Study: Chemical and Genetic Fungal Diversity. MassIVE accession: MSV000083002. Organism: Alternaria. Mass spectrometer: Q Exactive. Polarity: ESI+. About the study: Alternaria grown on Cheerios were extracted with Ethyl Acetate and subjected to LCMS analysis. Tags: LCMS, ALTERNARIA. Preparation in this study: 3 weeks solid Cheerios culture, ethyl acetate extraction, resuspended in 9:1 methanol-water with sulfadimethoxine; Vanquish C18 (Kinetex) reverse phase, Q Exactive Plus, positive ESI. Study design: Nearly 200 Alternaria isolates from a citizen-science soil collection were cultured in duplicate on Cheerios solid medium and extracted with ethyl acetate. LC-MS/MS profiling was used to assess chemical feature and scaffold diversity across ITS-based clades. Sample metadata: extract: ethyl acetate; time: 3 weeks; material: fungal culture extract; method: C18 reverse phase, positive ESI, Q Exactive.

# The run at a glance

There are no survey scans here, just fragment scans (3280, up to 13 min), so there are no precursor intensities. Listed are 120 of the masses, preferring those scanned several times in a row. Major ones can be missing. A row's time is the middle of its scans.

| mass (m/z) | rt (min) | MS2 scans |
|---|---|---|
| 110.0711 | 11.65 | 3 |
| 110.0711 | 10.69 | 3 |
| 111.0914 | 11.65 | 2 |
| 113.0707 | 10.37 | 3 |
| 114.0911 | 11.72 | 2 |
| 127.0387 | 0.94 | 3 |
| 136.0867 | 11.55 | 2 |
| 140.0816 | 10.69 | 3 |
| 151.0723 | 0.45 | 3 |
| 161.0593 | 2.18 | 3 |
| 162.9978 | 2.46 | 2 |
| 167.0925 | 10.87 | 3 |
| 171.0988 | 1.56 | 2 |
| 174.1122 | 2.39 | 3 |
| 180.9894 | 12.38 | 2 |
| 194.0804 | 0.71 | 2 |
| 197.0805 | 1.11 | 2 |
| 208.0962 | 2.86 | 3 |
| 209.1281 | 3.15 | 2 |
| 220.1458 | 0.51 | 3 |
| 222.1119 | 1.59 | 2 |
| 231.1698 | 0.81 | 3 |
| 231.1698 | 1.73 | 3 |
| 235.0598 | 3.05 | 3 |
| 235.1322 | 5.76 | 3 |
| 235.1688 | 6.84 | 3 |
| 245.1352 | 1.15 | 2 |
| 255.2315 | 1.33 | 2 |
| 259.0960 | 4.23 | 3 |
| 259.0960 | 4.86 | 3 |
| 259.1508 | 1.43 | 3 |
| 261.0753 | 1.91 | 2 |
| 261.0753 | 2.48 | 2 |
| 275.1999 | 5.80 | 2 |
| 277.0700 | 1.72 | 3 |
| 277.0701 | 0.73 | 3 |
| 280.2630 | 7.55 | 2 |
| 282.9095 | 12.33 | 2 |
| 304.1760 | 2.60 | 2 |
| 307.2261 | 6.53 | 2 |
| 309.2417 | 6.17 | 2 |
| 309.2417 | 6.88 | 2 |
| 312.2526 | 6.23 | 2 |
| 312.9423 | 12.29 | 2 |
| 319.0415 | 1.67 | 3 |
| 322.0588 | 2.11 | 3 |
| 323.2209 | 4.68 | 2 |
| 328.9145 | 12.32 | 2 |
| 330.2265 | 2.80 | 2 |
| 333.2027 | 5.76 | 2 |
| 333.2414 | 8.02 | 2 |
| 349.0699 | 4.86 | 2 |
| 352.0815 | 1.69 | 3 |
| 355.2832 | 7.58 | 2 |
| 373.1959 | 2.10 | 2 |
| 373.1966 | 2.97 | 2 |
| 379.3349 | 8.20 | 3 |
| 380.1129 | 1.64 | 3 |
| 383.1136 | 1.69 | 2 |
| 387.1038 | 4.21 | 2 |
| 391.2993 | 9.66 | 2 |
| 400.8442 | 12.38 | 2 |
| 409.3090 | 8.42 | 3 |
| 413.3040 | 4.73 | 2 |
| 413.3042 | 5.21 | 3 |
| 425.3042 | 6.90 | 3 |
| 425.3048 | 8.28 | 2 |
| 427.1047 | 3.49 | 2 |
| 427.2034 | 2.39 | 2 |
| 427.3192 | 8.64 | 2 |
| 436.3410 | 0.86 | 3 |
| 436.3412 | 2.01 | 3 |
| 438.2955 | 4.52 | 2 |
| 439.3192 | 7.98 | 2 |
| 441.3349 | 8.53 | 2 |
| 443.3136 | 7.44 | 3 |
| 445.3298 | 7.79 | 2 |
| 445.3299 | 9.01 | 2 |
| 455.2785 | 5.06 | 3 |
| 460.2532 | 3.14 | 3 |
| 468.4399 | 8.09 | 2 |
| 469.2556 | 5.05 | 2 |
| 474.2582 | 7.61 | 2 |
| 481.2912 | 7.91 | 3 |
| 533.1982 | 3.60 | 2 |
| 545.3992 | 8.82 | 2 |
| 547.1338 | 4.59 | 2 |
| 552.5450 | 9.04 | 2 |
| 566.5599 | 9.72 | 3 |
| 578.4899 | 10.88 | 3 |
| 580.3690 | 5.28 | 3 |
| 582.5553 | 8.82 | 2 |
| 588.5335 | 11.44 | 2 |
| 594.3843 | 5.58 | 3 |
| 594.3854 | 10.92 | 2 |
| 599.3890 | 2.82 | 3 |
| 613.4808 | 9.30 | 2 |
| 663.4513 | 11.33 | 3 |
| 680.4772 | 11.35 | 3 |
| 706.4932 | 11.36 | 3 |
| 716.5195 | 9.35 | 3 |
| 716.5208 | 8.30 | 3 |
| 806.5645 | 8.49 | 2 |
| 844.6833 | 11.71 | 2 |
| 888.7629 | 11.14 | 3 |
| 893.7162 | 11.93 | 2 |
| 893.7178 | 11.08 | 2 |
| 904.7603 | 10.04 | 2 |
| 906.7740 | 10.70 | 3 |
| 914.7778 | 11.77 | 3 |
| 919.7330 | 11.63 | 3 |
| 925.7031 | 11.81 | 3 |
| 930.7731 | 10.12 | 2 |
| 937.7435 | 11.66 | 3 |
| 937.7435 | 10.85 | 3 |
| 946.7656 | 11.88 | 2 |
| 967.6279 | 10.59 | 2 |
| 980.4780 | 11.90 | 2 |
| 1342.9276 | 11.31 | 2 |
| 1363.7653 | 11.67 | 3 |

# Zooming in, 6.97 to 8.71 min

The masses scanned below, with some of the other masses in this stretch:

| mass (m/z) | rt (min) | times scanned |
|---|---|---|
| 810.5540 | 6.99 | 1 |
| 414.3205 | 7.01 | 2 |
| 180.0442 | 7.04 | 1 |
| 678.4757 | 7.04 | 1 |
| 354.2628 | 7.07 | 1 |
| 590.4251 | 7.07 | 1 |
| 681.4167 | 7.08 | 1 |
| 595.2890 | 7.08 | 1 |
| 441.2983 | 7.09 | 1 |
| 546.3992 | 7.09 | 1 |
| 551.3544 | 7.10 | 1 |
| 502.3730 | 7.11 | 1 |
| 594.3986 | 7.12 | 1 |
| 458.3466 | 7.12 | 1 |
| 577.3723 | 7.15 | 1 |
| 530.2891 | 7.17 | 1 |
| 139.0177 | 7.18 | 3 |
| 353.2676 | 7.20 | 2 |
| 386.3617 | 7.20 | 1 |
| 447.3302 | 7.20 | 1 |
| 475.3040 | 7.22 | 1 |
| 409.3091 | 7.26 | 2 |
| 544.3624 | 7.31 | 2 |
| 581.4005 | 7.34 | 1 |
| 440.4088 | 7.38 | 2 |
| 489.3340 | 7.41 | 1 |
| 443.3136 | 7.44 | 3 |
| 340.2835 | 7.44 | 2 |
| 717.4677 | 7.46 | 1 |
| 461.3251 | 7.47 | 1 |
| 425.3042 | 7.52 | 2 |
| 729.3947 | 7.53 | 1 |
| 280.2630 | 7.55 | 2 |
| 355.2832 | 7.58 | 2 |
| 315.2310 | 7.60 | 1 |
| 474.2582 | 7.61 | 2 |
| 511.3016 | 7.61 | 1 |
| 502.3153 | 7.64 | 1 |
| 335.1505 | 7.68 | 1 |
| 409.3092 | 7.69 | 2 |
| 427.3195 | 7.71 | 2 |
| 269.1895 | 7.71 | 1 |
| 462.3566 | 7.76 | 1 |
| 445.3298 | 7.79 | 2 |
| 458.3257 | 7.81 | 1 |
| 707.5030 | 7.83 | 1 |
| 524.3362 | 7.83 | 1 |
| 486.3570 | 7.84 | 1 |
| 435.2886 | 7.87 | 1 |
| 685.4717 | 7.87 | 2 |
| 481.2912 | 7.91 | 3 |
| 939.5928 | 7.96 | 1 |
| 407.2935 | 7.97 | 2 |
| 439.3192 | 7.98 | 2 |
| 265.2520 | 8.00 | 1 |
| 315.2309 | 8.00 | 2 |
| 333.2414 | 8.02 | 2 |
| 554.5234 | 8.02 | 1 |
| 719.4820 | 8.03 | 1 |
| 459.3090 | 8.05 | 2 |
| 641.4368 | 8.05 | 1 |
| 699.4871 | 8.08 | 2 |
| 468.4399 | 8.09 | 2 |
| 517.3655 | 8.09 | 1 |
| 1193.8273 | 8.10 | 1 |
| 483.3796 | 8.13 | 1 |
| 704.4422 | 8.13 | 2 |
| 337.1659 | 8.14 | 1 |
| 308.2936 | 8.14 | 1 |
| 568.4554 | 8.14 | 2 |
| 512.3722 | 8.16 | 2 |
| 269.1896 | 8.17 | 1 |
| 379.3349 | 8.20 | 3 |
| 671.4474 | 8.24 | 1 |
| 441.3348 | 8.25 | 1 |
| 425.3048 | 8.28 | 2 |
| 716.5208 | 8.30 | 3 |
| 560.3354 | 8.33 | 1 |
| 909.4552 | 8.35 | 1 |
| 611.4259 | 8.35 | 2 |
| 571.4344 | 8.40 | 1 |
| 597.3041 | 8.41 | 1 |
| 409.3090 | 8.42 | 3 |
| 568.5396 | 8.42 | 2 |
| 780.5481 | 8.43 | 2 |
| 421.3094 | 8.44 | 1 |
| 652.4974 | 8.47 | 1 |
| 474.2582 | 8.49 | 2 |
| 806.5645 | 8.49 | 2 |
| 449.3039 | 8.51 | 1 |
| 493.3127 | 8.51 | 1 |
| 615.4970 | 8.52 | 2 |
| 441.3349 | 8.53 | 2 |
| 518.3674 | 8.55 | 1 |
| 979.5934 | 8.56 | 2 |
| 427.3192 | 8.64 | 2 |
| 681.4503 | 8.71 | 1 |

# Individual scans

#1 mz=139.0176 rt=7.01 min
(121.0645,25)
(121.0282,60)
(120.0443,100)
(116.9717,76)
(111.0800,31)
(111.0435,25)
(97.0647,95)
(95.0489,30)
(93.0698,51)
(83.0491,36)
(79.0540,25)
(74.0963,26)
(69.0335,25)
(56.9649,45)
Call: Formula: undetermined. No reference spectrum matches.

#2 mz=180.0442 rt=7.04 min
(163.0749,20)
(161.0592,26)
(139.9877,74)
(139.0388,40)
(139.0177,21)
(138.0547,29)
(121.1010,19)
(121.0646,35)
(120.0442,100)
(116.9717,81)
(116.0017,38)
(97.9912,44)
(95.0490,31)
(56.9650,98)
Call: Formula: undetermined. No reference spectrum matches.

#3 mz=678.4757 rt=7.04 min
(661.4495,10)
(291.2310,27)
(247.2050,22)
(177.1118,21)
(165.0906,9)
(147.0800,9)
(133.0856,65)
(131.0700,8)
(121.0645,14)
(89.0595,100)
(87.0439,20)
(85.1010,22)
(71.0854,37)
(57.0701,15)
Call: Tentatively CCCCCCCCCc1ccc(OCCOCCOCCOCCOCCOCCOCCOCCOCCOCCO)cc1 or a related isomer (C35H64O11, [M+NH4]+). (p = 0.52). Likely class: Phenol ethers.
Peaks:
  661.4495 C35H65O11+ (NH3 lost)
  291.2310 C19H31O2+
  247.2050 C17H27O+
  177.1118 C8H17O4+
  165.0906 C10H13O2+
  147.0800 C10H11O+
  133.0856 C6H13O3+
  131.0700 C6H11O3+
  121.0645 C8H9O+
  89.0595 C4H9O2+
  87.0439 C4H7O2+
  85.1010 C6H13+
  71.0854 C5H11+
  57.0701 C4H9+
Possible structures for C35H64O11 [M+NH4]+ (probability):
  CCCCCCCCCc1ccc(OCCOCCOCCOCCOCCOCCOCCOCCOCCOCCO)cc1, p=18%
  CCCCCCC(C)(C)c1ccc(OCCOCCOCCOCCOCCOCCOCCOCCOCCOCCO)cc1, p=14%
  CC(C)CC(C)CC(C)c1ccc(OCCOCCOCCOCCOCCOCCOCCOCCOCCOCCO)cc1, p=6%
  not listed, p=62%

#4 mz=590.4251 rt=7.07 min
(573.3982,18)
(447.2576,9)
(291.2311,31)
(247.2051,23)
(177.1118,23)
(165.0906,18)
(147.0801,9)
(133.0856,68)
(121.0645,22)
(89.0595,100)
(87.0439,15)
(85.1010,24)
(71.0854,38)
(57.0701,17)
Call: Tentatively CCCCCCCCCc1ccc(OCCOCCOCCOCCOCCOCCOCCOCCO)cc1 or a related isomer (C31H56O9, [M+NH4]+). (p = 0.52). Likely class: Phenol ethers.
Peaks:
  573.3982 C31H57O9+ (NH3 lost)
  447.2576 C22H39O9+ (C9H21N lost)
  291.2311 C19H31O2+
  247.2051 C17H27O+
  165.0906 C10H13O2+
  147.0801 C10H11O+
  121.0645 C8H9O+
  87.0439 C4H7O2+
  85.1010 C6H13+
  71.0854 C5H11+
  57.0701 C4H9+
Possible structures for C31H56O9 [M+NH4]+ (probability):
  CCCCCCCCCc1ccc(OCCOCCOCCOCCOCCOCCOCCOCCO)cc1, p=30%
  CCCCCCC(C)(C)c1ccc(OCCOCCOCCOCCOCCOCCOCCOCCO)cc1, p=20%
  not listed, p=50%

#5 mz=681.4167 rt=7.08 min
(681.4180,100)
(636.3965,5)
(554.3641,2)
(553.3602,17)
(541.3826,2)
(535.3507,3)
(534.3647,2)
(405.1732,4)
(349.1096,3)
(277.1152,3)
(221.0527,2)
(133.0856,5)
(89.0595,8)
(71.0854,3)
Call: C36H58N4NaO7+; most likely C36H58N4O7 as [M+Na]+. No structure assigned. (p = 0.79).
Peaks:
  681.4180 C36H58N4NaO7+ (precursor)
  636.3965 C35H55N3NaO6+ (CH3NO lost)
  534.3647 C31H49N3NaO3+ (C5H9NO4 lost)
  405.1732 C17H26N4NaO6+
  349.1096 C24H15NO2+•
  277.1152 C12H18N2NaO4+
  221.0527 C8H10N2NaO4+
  71.0854 C5H11+
Possible structures for C36H58N4O7 [M+Na]+ (probability):
  Fusaristatin A, C=C1NC(=O)C(C)C(CCC(C)C(=O)C=CC(C)=CCCC(C)CCCCCC)OC(=O)C(CCC(N)=O)NC(=O)C(C)CNC1=O, p=48%
  not listed, p=52%

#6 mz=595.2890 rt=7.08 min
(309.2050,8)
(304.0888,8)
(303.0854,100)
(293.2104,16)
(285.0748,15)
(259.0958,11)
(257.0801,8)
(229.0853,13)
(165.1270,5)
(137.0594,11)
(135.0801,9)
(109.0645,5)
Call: Ion formula probably C34H43O9+. (p = 0.76). Likely class: Benzene and substituted derivatives.
Peaks:
  309.2050 C18H29O4+
  303.0854 C16H15O6+
  293.2104 C18H29O3+
  285.0748 C16H13O5+
  259.0958 C15H15O4+
  257.0801 C15H13O4+
  229.0853 C14H13O3+
  165.1270 C11H17O+
  137.0594 C8H9O2+
  135.0801 C9H11O+
  109.0645 C7H9O+

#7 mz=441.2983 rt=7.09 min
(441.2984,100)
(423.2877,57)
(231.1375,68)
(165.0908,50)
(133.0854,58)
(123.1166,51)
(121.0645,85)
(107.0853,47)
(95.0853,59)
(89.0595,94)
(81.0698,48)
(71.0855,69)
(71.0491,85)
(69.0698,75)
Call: The ion is C28H41O4+. A better scan would help confirm this. (p = 0.95).
Peaks:
  441.2984 C28H41O4+ (precursor)
  423.2877 C28H39O3+ (H2O lost)
  231.1375 C15H19O2+
  165.0908 C10H13O2+
  123.1166 C9H15+
  121.0645 C8H9O+
  107.0853 C8H11+
  95.0853 C7H11+
  81.0698 C6H9+
  71.0855 C5H11+
  71.0491 C4H7O+
  69.0698 C5H9+

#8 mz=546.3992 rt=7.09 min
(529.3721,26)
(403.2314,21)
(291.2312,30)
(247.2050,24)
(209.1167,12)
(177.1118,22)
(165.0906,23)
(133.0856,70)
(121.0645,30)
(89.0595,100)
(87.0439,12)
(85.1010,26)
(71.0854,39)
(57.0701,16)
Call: Tentatively CCCCCCCCCc1ccc(OCCOCCOCCOCCOCCOCCOCCO)cc1 or a related isomer (C29H52O8, [M+NH4]+). (p = 0.52).
Peaks:
  529.3721 C29H53O8+ (NH3 lost)
  403.2314 C20H35O8+ (C9H21N lost)
  291.2312 C19H31O2+
  247.2050 C17H27O+
  209.1167 C12H17O3+
  165.0906 C10H13O2+
  121.0645 C8H9O+
  87.0439 C4H7O2+
  85.1010 C6H13+
  71.0854 C5H11+
  57.0701 C4H9+
Possible structures for C29H52O8 [M+NH4]+ (probability):
  CCCCCCCCCc1ccc(OCCOCCOCCOCCOCCOCCOCCO)cc1, p=22%
  CCCCCCC(C)(C)c1ccc(OCCOCCOCCOCCOCCOCCOCCO)cc1, p=18%
  not listed, p=60%

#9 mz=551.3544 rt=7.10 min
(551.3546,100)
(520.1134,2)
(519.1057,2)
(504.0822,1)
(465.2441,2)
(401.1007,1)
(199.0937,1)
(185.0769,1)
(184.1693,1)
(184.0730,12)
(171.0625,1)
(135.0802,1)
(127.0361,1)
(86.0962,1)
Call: Comes out with scan 8, and the two masses fit one molecule, C29H52O8, as [M+NH4]+ there and [M+Na]+ here. Without that clue: Fragments with one fitting formula: 135.0802 C9H11O+, 86.0962 C5H12N+. Formula: undetermined. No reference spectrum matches.

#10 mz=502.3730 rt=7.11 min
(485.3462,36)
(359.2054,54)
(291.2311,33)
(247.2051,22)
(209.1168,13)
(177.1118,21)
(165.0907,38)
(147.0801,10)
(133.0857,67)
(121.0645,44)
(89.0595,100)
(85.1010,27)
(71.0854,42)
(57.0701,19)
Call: C27H52NO7+; most likely C27H48O7 as [M+NH4]+. No structure assigned. (p = 0.98). Likely class: Benzene and substituted derivatives.
Peaks:
  485.3462 C27H49O7+ (NH3 lost)
  359.2054 C18H31O7+ (C9H21N lost)
  247.2051 C17H27O+
  209.1168 C12H17O3+
  165.0907 C10H13O2+
  147.0801 C10H11O+
  121.0645 C8H9O+
  85.1010 C6H13+
  71.0854 C5H11+
  57.0701 C4H9+
Possible structures for C27H48O7 [M+NH4]+ (probability):
  CCCCCCC(C)(C)c1ccc(OCCOCCOCCOCCOCCOCCO)cc1, p=21%
  CCCCCCCCCc1ccc(OCCOCCOCCOCCOCCOCCO)cc1, p=14%
  not listed, p=65%

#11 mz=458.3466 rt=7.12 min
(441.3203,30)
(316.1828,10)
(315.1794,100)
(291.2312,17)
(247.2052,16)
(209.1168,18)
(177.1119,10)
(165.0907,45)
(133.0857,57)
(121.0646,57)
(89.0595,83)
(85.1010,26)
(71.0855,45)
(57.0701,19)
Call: C25H48NO6+; most likely C25H44O6 as [M+NH4]+. No structure assigned. (p = 0.98). Likely class: Benzene and substituted derivatives.
Peaks:
  441.3203 C25H45O6+ (NH3 lost)
  315.1794 C16H27O6+ (C9H21N lost)
  247.2052 C17H27O+
  209.1168 C12H17O3+
  165.0907 C10H13O2+
  121.0646 C8H9O+
  85.1010 C6H13+
  71.0855 C5H11+
  57.0701 C4H9+
Possible structures for C25H44O6 [M+NH4]+ (probability):
  CCCCCCC(C)(C)c1ccc(OCCOCCOCCOCCOCCO)cc1, p=28%
  CCCCCCCCCc1ccc(OCCOCCOCCOCCOCCO)cc1, p=14%
  not listed, p=58%

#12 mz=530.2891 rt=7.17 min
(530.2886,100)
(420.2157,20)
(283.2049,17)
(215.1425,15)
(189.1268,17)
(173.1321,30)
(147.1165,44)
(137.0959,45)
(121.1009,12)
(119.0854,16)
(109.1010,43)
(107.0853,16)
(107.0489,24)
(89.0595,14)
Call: Fragments with one fitting formula: 173.1321 C13H17+, 147.1165 C11H15+, 137.0959 C9H13O+, 119.0854 C9H11+, 109.1010 C8H13+, 107.0853 C8H11+, 107.0489 C7H7O+, 89.0595 C4H9O2+. Possible markers: 89.0595 (polyethylene glycol unit). Formula: undetermined. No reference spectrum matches.

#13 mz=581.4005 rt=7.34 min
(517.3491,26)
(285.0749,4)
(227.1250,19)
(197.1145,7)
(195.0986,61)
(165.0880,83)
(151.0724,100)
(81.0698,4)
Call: Formula: undetermined. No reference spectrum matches.

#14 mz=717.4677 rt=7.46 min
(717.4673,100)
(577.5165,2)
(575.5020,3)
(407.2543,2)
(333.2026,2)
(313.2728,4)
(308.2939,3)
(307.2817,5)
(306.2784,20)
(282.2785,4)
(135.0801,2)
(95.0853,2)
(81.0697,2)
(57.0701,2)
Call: Fragments with one fitting formula: 135.0801 C9H11O+, 95.0853 C7H11+, 81.0697 C6H9+, 57.0701 C4H9+. Formula: undetermined. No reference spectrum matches.

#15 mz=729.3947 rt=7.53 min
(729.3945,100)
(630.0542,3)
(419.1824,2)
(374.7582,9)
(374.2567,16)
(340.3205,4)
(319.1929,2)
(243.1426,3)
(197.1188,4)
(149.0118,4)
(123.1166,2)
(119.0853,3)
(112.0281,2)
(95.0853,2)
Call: Fragments with one fitting formula: 123.1166 C9H15+, 119.0853 C9H11+, 95.0853 C7H11+. Formula: undetermined. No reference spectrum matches.

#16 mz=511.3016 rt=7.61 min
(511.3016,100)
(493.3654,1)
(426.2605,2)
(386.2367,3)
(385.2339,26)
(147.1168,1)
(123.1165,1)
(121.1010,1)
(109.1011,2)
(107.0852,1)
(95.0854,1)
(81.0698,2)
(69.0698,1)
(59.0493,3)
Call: C29H44NaO6+; most likely C29H44O6 as [M+Na]+. No structure assigned. (p = 0.90). Likely class: Steroids and steroid derivatives.
Peaks:
  511.3016 C29H44NaO6+ (precursor)
  385.2339 C22H34NaO4+ (C7H10O2 lost)
  147.1168 C11H15+
  123.1165 C9H15+
  109.1011 C8H13+
  107.0852 C8H11+
  95.0854 C7H11+
  81.0698 C6H9+
  69.0698 C5H9+
  59.0493 C3H7O+
Possible structures for C29H44O6 [M+Na]+ (probability):
  CC(C)C1=CC(=O)OC1C(O)C(C)C1CCC2C3CC(=O)C4CC(O)C(O)CC4(C)C3CCC12C, p=34%
  not listed, p=66%

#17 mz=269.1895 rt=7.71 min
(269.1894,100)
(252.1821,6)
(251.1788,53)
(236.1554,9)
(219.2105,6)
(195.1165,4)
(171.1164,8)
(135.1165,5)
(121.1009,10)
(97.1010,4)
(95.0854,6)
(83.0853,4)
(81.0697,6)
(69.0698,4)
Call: The ion is C19H25O+. (p = 1.00).
Peaks:
  269.1894 C19H25O+ (precursor)
  251.1788 C19H23+ (H2O lost)
  236.1554 C18H20+•
  195.1165 C15H15+ (C4H10O lost)
  171.1164 C13H15+ (C6H10O lost)
  135.1165 C10H15+ (C9H10O lost)
  97.1010 C7H13+ (C12H12O lost)
  95.0854 C7H11+ (C12H14O lost)
  83.0853 C6H11+ (C13H14O lost)
  81.0697 C6H9+ (C13H16O lost)
  69.0698 C5H9+

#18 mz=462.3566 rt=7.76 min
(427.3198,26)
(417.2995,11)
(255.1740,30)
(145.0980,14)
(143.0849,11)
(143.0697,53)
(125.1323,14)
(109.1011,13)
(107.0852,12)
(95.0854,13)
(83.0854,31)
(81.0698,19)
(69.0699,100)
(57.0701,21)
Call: C28H48NO4+; most likely C28H44O4 as [M+NH4]+. No structure assigned. (p = 0.99).
Peaks:
  427.3198 C28H43O3+ (H2O + NH3 lost)
  417.2995 C26H41O4+ (C2H7N lost)
  143.0849 C11H11+
  143.0697 C7H11O3+
  125.1323 C9H17+
  109.1011 C8H13+
  107.0852 C8H11+
  95.0854 C7H11+
  83.0854 C6H11+
  81.0698 C6H9+
  69.0699 C5H9+
  57.0701 C4H9+
Possible structures for C28H44O4 [M+NH4]+ (probability):
  3beta,5alpha,9alpha-trihydroxyergosta-7,22-dien-6-one, CC(C)C(C)C=CC(C)C1CCC2C3=CC(=O)C4(O)CC(O)CCC4(C)C3(O)CCC21C, p=26%
  CC(C)C(C)C=CC(C)C1CCC2C3=CC(O)C45CC(O)CCC4(C)C3(CCC21C)OO5, p=6%
  not listed, p=68%

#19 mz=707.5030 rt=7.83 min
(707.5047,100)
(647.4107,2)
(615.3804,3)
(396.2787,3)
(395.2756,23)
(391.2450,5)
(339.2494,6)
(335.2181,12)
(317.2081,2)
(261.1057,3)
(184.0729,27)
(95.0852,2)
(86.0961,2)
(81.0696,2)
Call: Fragments with one fitting formula: 95.0852 C7H11+, 86.0961 C5H12N+, 81.0696 C6H9+. Formula: undetermined. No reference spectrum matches.

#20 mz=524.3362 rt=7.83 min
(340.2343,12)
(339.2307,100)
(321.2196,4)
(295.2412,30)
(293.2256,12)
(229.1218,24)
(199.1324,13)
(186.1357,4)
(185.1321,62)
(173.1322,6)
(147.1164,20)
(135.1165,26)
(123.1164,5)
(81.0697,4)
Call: Candidate ion formulas, none certain: C32H46NO5+ 0.79. If C32H46NO5+: assigned ions: 339.2307 C23H31O2+, 321.2196 C23H29O+, 295.2412 C22H31+, 293.2256 C22H29+, 229.1218 C15H17O2+, 199.1324 C11H19O3+, 185.1321 C14H17+, 173.1322 C13H17+, 147.1164 C11H15+, 135.1165 C10H15+, 123.1164 C9H15+, 81.0697 C6H9+. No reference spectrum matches.

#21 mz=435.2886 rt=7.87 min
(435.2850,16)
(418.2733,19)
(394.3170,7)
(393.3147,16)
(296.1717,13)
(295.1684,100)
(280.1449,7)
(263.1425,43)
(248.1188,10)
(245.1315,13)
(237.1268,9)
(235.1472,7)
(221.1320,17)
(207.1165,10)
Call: Ion formula probably C29H39O3+. (p = 0.75).
Peaks:
  435.2850 C29H39O3+ (precursor)
  295.1684 C20H23O2+ (C9H16O lost)
  263.1425 C19H19O+ (C10H20O2 lost)
  245.1315 C19H17+ (C10H22O3 lost)
  237.1268 C17H17O+ (C12H22O2 lost)
  235.1472 C18H19+
  221.1320 C17H17+
  207.1165 C16H15+

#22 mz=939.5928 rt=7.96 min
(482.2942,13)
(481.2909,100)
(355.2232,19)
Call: C56H84NaO10+; most likely C28H42O5 as [2M+Na]+. No structure assigned. (p = 0.90). Likely class: Prenol lipids. This ion alone may not settle the call.
Peaks:
  481.2909 C28H42NaO5+
  355.2232 C21H32NaO3+

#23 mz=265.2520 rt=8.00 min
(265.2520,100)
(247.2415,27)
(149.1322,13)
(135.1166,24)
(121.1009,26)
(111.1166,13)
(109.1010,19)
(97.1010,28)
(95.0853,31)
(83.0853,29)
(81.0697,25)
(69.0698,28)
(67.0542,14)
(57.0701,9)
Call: The ion is C18H33O+. (p = 1.00). Likely class: Fatty Acyls. May be an in-source fragment.
Peaks:
  265.2520 C18H33O+ (precursor)
  247.2415 C18H31+ (H2O lost)
  149.1322 C11H17+ (C7H16O lost)
  135.1166 C10H15+ (C8H18O lost)
  111.1166 C8H15+ (C10H18O lost)
  109.1010 C8H13+ (C10H20O lost)
  97.1010 C7H13+ (C11H20O lost)
  95.0853 C7H11+ (C11H22O lost)
  83.0853 C6H11+ (C12H22O lost)
  81.0697 C6H9+ (C12H24O lost)
  69.0698 C5H9+ (C13H24O lost)
  67.0542 C5H7+ (C13H26O lost)
  57.0701 C4H9+

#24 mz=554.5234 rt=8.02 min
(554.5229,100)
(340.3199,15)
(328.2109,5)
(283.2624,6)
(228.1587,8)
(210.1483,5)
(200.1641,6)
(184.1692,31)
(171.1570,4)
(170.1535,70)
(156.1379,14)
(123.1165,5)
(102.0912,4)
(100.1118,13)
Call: Ion formula probably C33H68N3O3+. This ion alone may not settle the call. (p = 0.56).
Peaks:
  554.5229 C33H68N3O3+ (precursor)
  340.3199 C21H42NO2+
  283.2624 C18H35O2+
  228.1587 C12H22NO3+
  210.1483 C12H20NO2+
  200.1641 C11H22NO2+
  184.1692 C11H22NO+
  170.1535 C10H20NO+
  156.1379 C9H18NO+
  123.1165 C9H15+
  102.0912 C5H12NO+
  100.1118 C6H14N+

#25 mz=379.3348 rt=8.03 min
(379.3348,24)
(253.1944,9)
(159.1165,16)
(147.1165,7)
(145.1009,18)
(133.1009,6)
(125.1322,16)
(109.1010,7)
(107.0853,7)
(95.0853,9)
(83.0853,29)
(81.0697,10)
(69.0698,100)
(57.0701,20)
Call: The ion is C28H43+. (p = 1.00).
Peaks:
  379.3348 C28H43+ (precursor)
  253.1944 C19H25+ (C9H18 lost)
  159.1165 C12H15+
  147.1165 C11H15+
  145.1009 C11H13+
  133.1009 C10H13+
  125.1322 C9H17+
  109.1010 C8H13+
  107.0853 C8H11+
  95.0853 C7H11+
  83.0853 C6H11+
  81.0697 C6H9+
  69.0698 C5H9+
  57.0701 C4H9+
Possible structures (probability):
  Ergosterol, CC(C)C(C)C=CC(C)C1CCC2C3=CC=C4CC(O)CCC4(C)C3CCC21C as [M+H-H2O]+, p=26%
  CC(C)C(C)C=CC(C)C1CCC2C3C(O)C=C4CC(O)CCC4(C)C3CCC12C as [M+H-2H2O]+, p=8%
  CC1=C(C=CC2=CCCC3(C)C2CCC3C(C)C=CC(C)C(C)C)CC(O)CC1 as [M+H-H2O]+, p=4%
  ergosta-7,22-diene-3beta,6beta-diol, CC(C)C(C)C=CC(C)C1CCC2C3=CC(O)C4CC(O)CCC4(C)C3CCC21C as [M+H-2H2O]+, p=3%
  not listed, p=59%

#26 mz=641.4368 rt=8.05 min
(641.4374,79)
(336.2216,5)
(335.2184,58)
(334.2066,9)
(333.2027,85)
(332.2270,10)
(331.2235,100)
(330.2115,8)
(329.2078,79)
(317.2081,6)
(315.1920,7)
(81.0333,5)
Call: Ion formula probably C39H61O7+. A better scan would help confirm this.

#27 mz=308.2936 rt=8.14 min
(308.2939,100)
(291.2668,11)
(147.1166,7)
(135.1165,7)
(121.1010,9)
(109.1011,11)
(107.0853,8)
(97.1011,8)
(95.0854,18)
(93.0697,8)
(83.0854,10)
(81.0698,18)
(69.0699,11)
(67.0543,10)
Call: The ion is C20H38NO+. May be an in-source fragment. (p = 1.00).
Peaks:
  308.2939 C20H38NO+ (precursor)
  291.2668 C20H35O+ (NH3 lost)
  147.1166 C11H15+
  135.1165 C10H15+ (C10H23NO lost)
  109.1011 C8H13+ (C12H25NO lost)
  107.0853 C8H11+
  97.1011 C7H13+
  95.0854 C7H11+
  93.0697 C7H9+
  83.0854 C6H11+
  81.0698 C6H9+
  69.0699 C5H9+
  67.0543 C5H7+

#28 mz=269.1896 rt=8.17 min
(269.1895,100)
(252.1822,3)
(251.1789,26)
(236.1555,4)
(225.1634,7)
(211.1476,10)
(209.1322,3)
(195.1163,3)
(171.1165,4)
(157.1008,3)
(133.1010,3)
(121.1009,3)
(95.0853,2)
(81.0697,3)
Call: The ion is C19H25O+. (p = 1.00). Likely class: Steroids and steroid derivatives.
Peaks:
  269.1895 C19H25O+ (precursor)
  251.1789 C19H23+ (H2O lost)
  236.1555 C18H20+•
  225.1634 C17H21+ (C2H4O lost)
  211.1476 C16H19+ (C3H6O lost)
  209.1322 C16H17+ (C3H8O lost)
  195.1163 C15H15+ (C4H10O lost)
  171.1165 C13H15+ (C6H10O lost)
  157.1008 C12H13+ (C7H12O lost)
  133.1010 C10H13+ (C9H12O lost)
  95.0853 C7H11+ (C12H14O lost)
  81.0697 C6H9+ (C13H16O lost)
Possible structures (probability):
  CC12CCC(O)CC1=CCC1=C2CCC2(C)C(=O)CCC12 as [M+H-H2O]+, p=14%
  CC12CCC3C(C=CC4=CC=CCC43C)C1CCC2=O as [M+H]+, p=13%
  not listed, p=73%

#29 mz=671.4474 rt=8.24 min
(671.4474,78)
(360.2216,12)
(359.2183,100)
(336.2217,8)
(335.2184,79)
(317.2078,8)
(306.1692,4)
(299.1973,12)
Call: Ion formula probably C38H64NaO8+. A better scan would help confirm this. (p = 0.58).
Peaks:
  671.4474 C38H64NaO8+ (precursor)
  359.2183 C20H32NaO4+
  335.2184 C18H32NaO4+
  317.2078 C18H30NaO3+
  299.1973 C18H28NaO2+

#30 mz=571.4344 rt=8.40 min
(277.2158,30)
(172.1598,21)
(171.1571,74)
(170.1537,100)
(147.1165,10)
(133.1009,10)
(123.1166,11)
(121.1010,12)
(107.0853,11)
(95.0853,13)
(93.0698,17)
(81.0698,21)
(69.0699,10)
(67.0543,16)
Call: Ion formula probably C36H59O5+. This ion alone may not settle the call.

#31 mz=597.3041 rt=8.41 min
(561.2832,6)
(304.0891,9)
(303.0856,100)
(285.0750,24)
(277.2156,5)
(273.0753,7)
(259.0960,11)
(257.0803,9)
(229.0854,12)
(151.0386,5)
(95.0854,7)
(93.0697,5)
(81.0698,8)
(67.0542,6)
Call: The ion is C34H45O9+. (p = 0.95).
Peaks:
  561.2832 C34H41O7+ (2 H2O lost)
  303.0856 C16H15O6+
  285.0750 C16H13O5+
  277.2156 C18H29O2+
  273.0753 C15H13O5+
  259.0960 C15H15O4+
  257.0803 C15H13O4+
  229.0854 C14H13O3+
  151.0386 C8H7O3+
  95.0854 C7H11+
  93.0697 C7H9+
  81.0698 C6H9+
  67.0542 C5H7+

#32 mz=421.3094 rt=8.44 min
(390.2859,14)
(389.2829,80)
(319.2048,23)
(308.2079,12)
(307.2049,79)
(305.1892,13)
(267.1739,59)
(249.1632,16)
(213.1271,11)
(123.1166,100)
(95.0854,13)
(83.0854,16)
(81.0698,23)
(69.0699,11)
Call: Ion formula probably C29H41O2+. (p = 0.63).
Peaks:
  389.2829 C28H37O+ (CH4O lost)
  319.2048 C23H27O+ (C6H14O lost)
  307.2049 C22H27O+ (C7H14O lost)
  305.1892 C22H25O+ (C7H16O lost)
  267.1739 C19H23O+ (C10H18O lost)
  249.1632 C19H21+ (C10H20O2 lost)
  213.1271 C15H17O+
  123.1166 C9H15+
  95.0854 C7H11+
  83.0854 C6H11+
  81.0698 C6H9+
  69.0699 C5H9+

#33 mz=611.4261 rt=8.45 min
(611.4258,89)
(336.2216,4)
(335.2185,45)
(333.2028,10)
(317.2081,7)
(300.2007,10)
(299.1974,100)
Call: The ion is C36H60NaO6+. This ion alone may not settle the call. (p = 0.91).
Peaks:
  611.4258 C36H60NaO6+ (precursor)
  335.2185 C18H32NaO4+
  333.2028 C18H30NaO4+
  317.2081 C18H30NaO3+
  299.1974 C18H28NaO2+

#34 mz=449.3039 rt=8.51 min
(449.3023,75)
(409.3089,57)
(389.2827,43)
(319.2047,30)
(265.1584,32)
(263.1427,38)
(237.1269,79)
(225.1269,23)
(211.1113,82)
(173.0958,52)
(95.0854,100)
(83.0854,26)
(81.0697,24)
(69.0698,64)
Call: Ion formula probably C30H41O3+. (p = 0.63).
Peaks:
  449.3023 C30H41O3+ (precursor)
  389.2827 C28H37O+ (C2H4O2 lost)
  319.2047 C23H27O+ (C7H14O2 lost)
  265.1584 C19H21O+ (C11H20O2 lost)
  263.1427 C19H19O+ (C11H22O2 lost)
  237.1269 C17H17O+
  225.1269 C16H17O+
  211.1113 C15H15O+
  173.0958 C12H13O+
  95.0854 C7H11+
  83.0854 C6H11+
  81.0697 C6H9+
  69.0698 C5H9+

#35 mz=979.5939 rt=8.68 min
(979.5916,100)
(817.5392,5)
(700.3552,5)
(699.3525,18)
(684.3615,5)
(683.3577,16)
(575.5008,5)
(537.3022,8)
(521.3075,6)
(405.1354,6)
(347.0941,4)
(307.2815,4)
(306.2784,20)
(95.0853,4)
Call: Fragments with one fitting formula: 95.0853 C7H11+. Formula: undetermined. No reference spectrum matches.

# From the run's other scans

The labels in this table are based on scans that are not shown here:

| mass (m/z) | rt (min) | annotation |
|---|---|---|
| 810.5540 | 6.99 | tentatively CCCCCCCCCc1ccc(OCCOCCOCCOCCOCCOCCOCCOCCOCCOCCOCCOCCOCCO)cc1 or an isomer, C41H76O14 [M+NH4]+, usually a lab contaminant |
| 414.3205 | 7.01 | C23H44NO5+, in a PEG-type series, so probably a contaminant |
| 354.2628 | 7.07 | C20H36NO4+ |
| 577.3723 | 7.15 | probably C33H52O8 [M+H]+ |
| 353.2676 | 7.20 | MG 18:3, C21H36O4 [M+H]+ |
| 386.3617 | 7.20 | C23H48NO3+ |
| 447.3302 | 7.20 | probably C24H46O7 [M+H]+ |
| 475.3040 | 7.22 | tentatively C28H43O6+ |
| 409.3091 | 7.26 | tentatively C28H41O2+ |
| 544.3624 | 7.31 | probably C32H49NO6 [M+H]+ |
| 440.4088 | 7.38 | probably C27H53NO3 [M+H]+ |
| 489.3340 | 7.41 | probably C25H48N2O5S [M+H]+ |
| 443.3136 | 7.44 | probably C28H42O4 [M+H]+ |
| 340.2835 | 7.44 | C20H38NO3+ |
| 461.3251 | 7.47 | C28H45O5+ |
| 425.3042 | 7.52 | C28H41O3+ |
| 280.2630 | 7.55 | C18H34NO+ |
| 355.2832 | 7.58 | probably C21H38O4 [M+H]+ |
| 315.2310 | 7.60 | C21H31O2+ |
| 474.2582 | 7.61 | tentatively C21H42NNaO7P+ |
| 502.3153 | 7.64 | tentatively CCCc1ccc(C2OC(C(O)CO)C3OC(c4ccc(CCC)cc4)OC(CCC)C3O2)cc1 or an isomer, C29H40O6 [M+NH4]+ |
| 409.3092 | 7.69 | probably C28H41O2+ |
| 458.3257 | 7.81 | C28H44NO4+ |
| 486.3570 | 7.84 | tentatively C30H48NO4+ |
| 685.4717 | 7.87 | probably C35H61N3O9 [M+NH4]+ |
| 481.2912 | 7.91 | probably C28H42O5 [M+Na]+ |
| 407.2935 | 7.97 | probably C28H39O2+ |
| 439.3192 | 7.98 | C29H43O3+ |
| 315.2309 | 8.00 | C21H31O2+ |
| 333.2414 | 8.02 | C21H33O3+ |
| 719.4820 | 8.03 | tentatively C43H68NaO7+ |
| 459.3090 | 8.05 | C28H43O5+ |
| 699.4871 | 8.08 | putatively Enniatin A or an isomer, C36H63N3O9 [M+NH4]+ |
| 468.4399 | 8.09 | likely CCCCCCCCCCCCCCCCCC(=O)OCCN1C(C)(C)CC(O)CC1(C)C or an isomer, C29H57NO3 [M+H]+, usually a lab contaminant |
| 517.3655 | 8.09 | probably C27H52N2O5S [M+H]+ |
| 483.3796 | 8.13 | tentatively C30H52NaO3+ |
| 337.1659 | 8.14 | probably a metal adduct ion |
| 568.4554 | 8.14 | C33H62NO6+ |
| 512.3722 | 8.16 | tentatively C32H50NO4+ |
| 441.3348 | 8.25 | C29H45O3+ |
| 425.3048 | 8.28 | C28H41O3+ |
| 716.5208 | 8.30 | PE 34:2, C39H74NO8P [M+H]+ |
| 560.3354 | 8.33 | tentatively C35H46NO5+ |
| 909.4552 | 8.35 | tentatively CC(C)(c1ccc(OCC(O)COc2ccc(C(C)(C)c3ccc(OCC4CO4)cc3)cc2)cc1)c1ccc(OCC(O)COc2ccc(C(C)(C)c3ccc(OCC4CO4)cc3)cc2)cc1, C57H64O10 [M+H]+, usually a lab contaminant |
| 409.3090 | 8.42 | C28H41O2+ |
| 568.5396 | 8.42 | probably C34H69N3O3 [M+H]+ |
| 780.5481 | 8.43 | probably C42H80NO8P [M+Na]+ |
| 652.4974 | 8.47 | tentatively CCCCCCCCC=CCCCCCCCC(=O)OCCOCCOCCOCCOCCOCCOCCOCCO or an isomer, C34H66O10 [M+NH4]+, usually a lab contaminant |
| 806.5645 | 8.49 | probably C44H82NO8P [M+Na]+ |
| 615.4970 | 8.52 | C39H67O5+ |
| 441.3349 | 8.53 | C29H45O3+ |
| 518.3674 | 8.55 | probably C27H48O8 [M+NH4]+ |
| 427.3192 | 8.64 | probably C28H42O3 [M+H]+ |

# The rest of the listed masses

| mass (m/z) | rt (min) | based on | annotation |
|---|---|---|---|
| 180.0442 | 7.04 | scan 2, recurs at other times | unassigned (perhaps background, or a peak's tail) |
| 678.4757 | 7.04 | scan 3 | tentatively CCCCCCCCCc1ccc(OCCOCCOCCOCCOCCOCCOCCOCCOCCOCCO)cc1 or an isomer, C35H64O11 [M+NH4]+, usually a lab contaminant |
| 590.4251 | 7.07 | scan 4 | tentatively CCCCCCCCCc1ccc(OCCOCCOCCOCCOCCOCCOCCOCCO)cc1 or an isomer, C31H56O9 [M+NH4]+, usually a lab contaminant |
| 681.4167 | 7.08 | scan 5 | probably C36H58N4O7 [M+Na]+ |
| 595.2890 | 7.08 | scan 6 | tentatively C34H43O9+ |
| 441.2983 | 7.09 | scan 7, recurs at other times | probably C28H41O4+ (perhaps background, or a peak's tail) |
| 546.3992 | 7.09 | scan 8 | tentatively CCCCCCCCCc1ccc(OCCOCCOCCOCCOCCOCCOCCO)cc1 or an isomer, C29H52O8 [M+NH4]+, usually a lab contaminant |
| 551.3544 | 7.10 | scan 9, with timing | probably [M+Na]+ of the molecule that gives 546.3992 (tentatively CCCCCCCCCc1ccc(OCCOCCOCCOCCOCCOCCOCCO)cc1 or an isomer), usually a lab contaminant |
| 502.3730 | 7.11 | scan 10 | probably C27H48O7 [M+NH4]+, in a PEG-type series, so probably a contaminant |
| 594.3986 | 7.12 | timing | probably [M+NH4]+ of the molecule that gives 577.3723 (C33H52O8) |
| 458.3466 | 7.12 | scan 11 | probably C25H44O6 [M+NH4]+, in a PEG-type series, so probably a contaminant |
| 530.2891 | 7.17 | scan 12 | unassigned |
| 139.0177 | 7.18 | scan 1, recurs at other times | unassigned (perhaps background, or a peak's tail) |
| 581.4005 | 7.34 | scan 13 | unassigned |
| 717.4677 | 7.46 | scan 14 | unassigned |
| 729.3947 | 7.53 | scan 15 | unassigned |
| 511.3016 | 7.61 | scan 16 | probably C29H44O6 [M+Na]+ |
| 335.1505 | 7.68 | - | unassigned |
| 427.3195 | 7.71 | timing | probably [M+H-H2O]+ of the molecule that gives 462.3566 (C28H44O4) |
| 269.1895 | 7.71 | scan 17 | C19H25O+ |
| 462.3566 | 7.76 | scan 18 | probably C28H44O4 [M+NH4]+ |
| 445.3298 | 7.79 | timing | probably [M+H]+ of the molecule that gives 462.3566 (C28H44O4) |
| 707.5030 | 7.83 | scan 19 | unassigned |
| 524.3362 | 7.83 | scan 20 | unassigned |
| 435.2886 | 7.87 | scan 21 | tentatively C29H39O3+ |
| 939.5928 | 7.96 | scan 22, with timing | probably [2M+Na]+ of the molecule that gives 481.2912 (C28H42O5) |
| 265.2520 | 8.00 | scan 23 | C18H33O+ |
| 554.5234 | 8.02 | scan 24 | tentatively C33H68N3O3+ |
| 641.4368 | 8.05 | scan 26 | tentatively C39H61O7+ |
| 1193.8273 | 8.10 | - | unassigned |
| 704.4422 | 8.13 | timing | probably [M+Na]+ of the molecule that gives 699.4871 (putatively Enniatin A or an isomer) |
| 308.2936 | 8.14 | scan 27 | C20H38NO+ |
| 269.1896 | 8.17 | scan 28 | C19H25O+ |
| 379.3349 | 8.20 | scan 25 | C28H43+ |
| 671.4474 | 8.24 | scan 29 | tentatively C38H64NaO8+ |
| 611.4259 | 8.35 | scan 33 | probably C36H60NaO6+ |
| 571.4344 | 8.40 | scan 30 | tentatively C36H59O5+ |
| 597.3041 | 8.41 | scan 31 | C34H45O9+ |
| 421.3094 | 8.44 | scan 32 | tentatively C29H41O2+ |
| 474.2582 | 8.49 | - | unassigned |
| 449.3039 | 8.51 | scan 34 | tentatively C30H41O3+ |
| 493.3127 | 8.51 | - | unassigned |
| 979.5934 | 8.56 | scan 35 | unassigned |
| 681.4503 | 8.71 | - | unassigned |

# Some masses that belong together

- At 7.09 min, 2 masses probably come from one molecule, tentatively CCCCCCCCCc1ccc(OCCOCCOCCOCCOCCOCCOCCO)cc1 or an isomer (C29H52O8), usually a lab contaminant: 546.3992 [M+NH4]+ and 551.3544 [M+Na]+.
- At 7.15 min, 2 masses probably come from one molecule, C33H52O8: 577.3723 [M+H]+ and 594.3986 [M+NH4]+.
- At 7.76 min, 3 masses probably come from one molecule, C28H44O4: 462.3566 [M+NH4]+, 445.3298 [M+H]+ and 427.3195 [M+H-H2O]+.
- At 7.91 min, 2 masses probably come from one molecule, C28H42O5: 481.2912 [M+Na]+ and 939.5928 [2M+Na]+.
- At 8.08 min, 2 masses probably come from one molecule, putatively Enniatin A or an isomer (C36H63N3O9): 699.4871 [M+NH4]+ and 704.4422 [M+Na]+.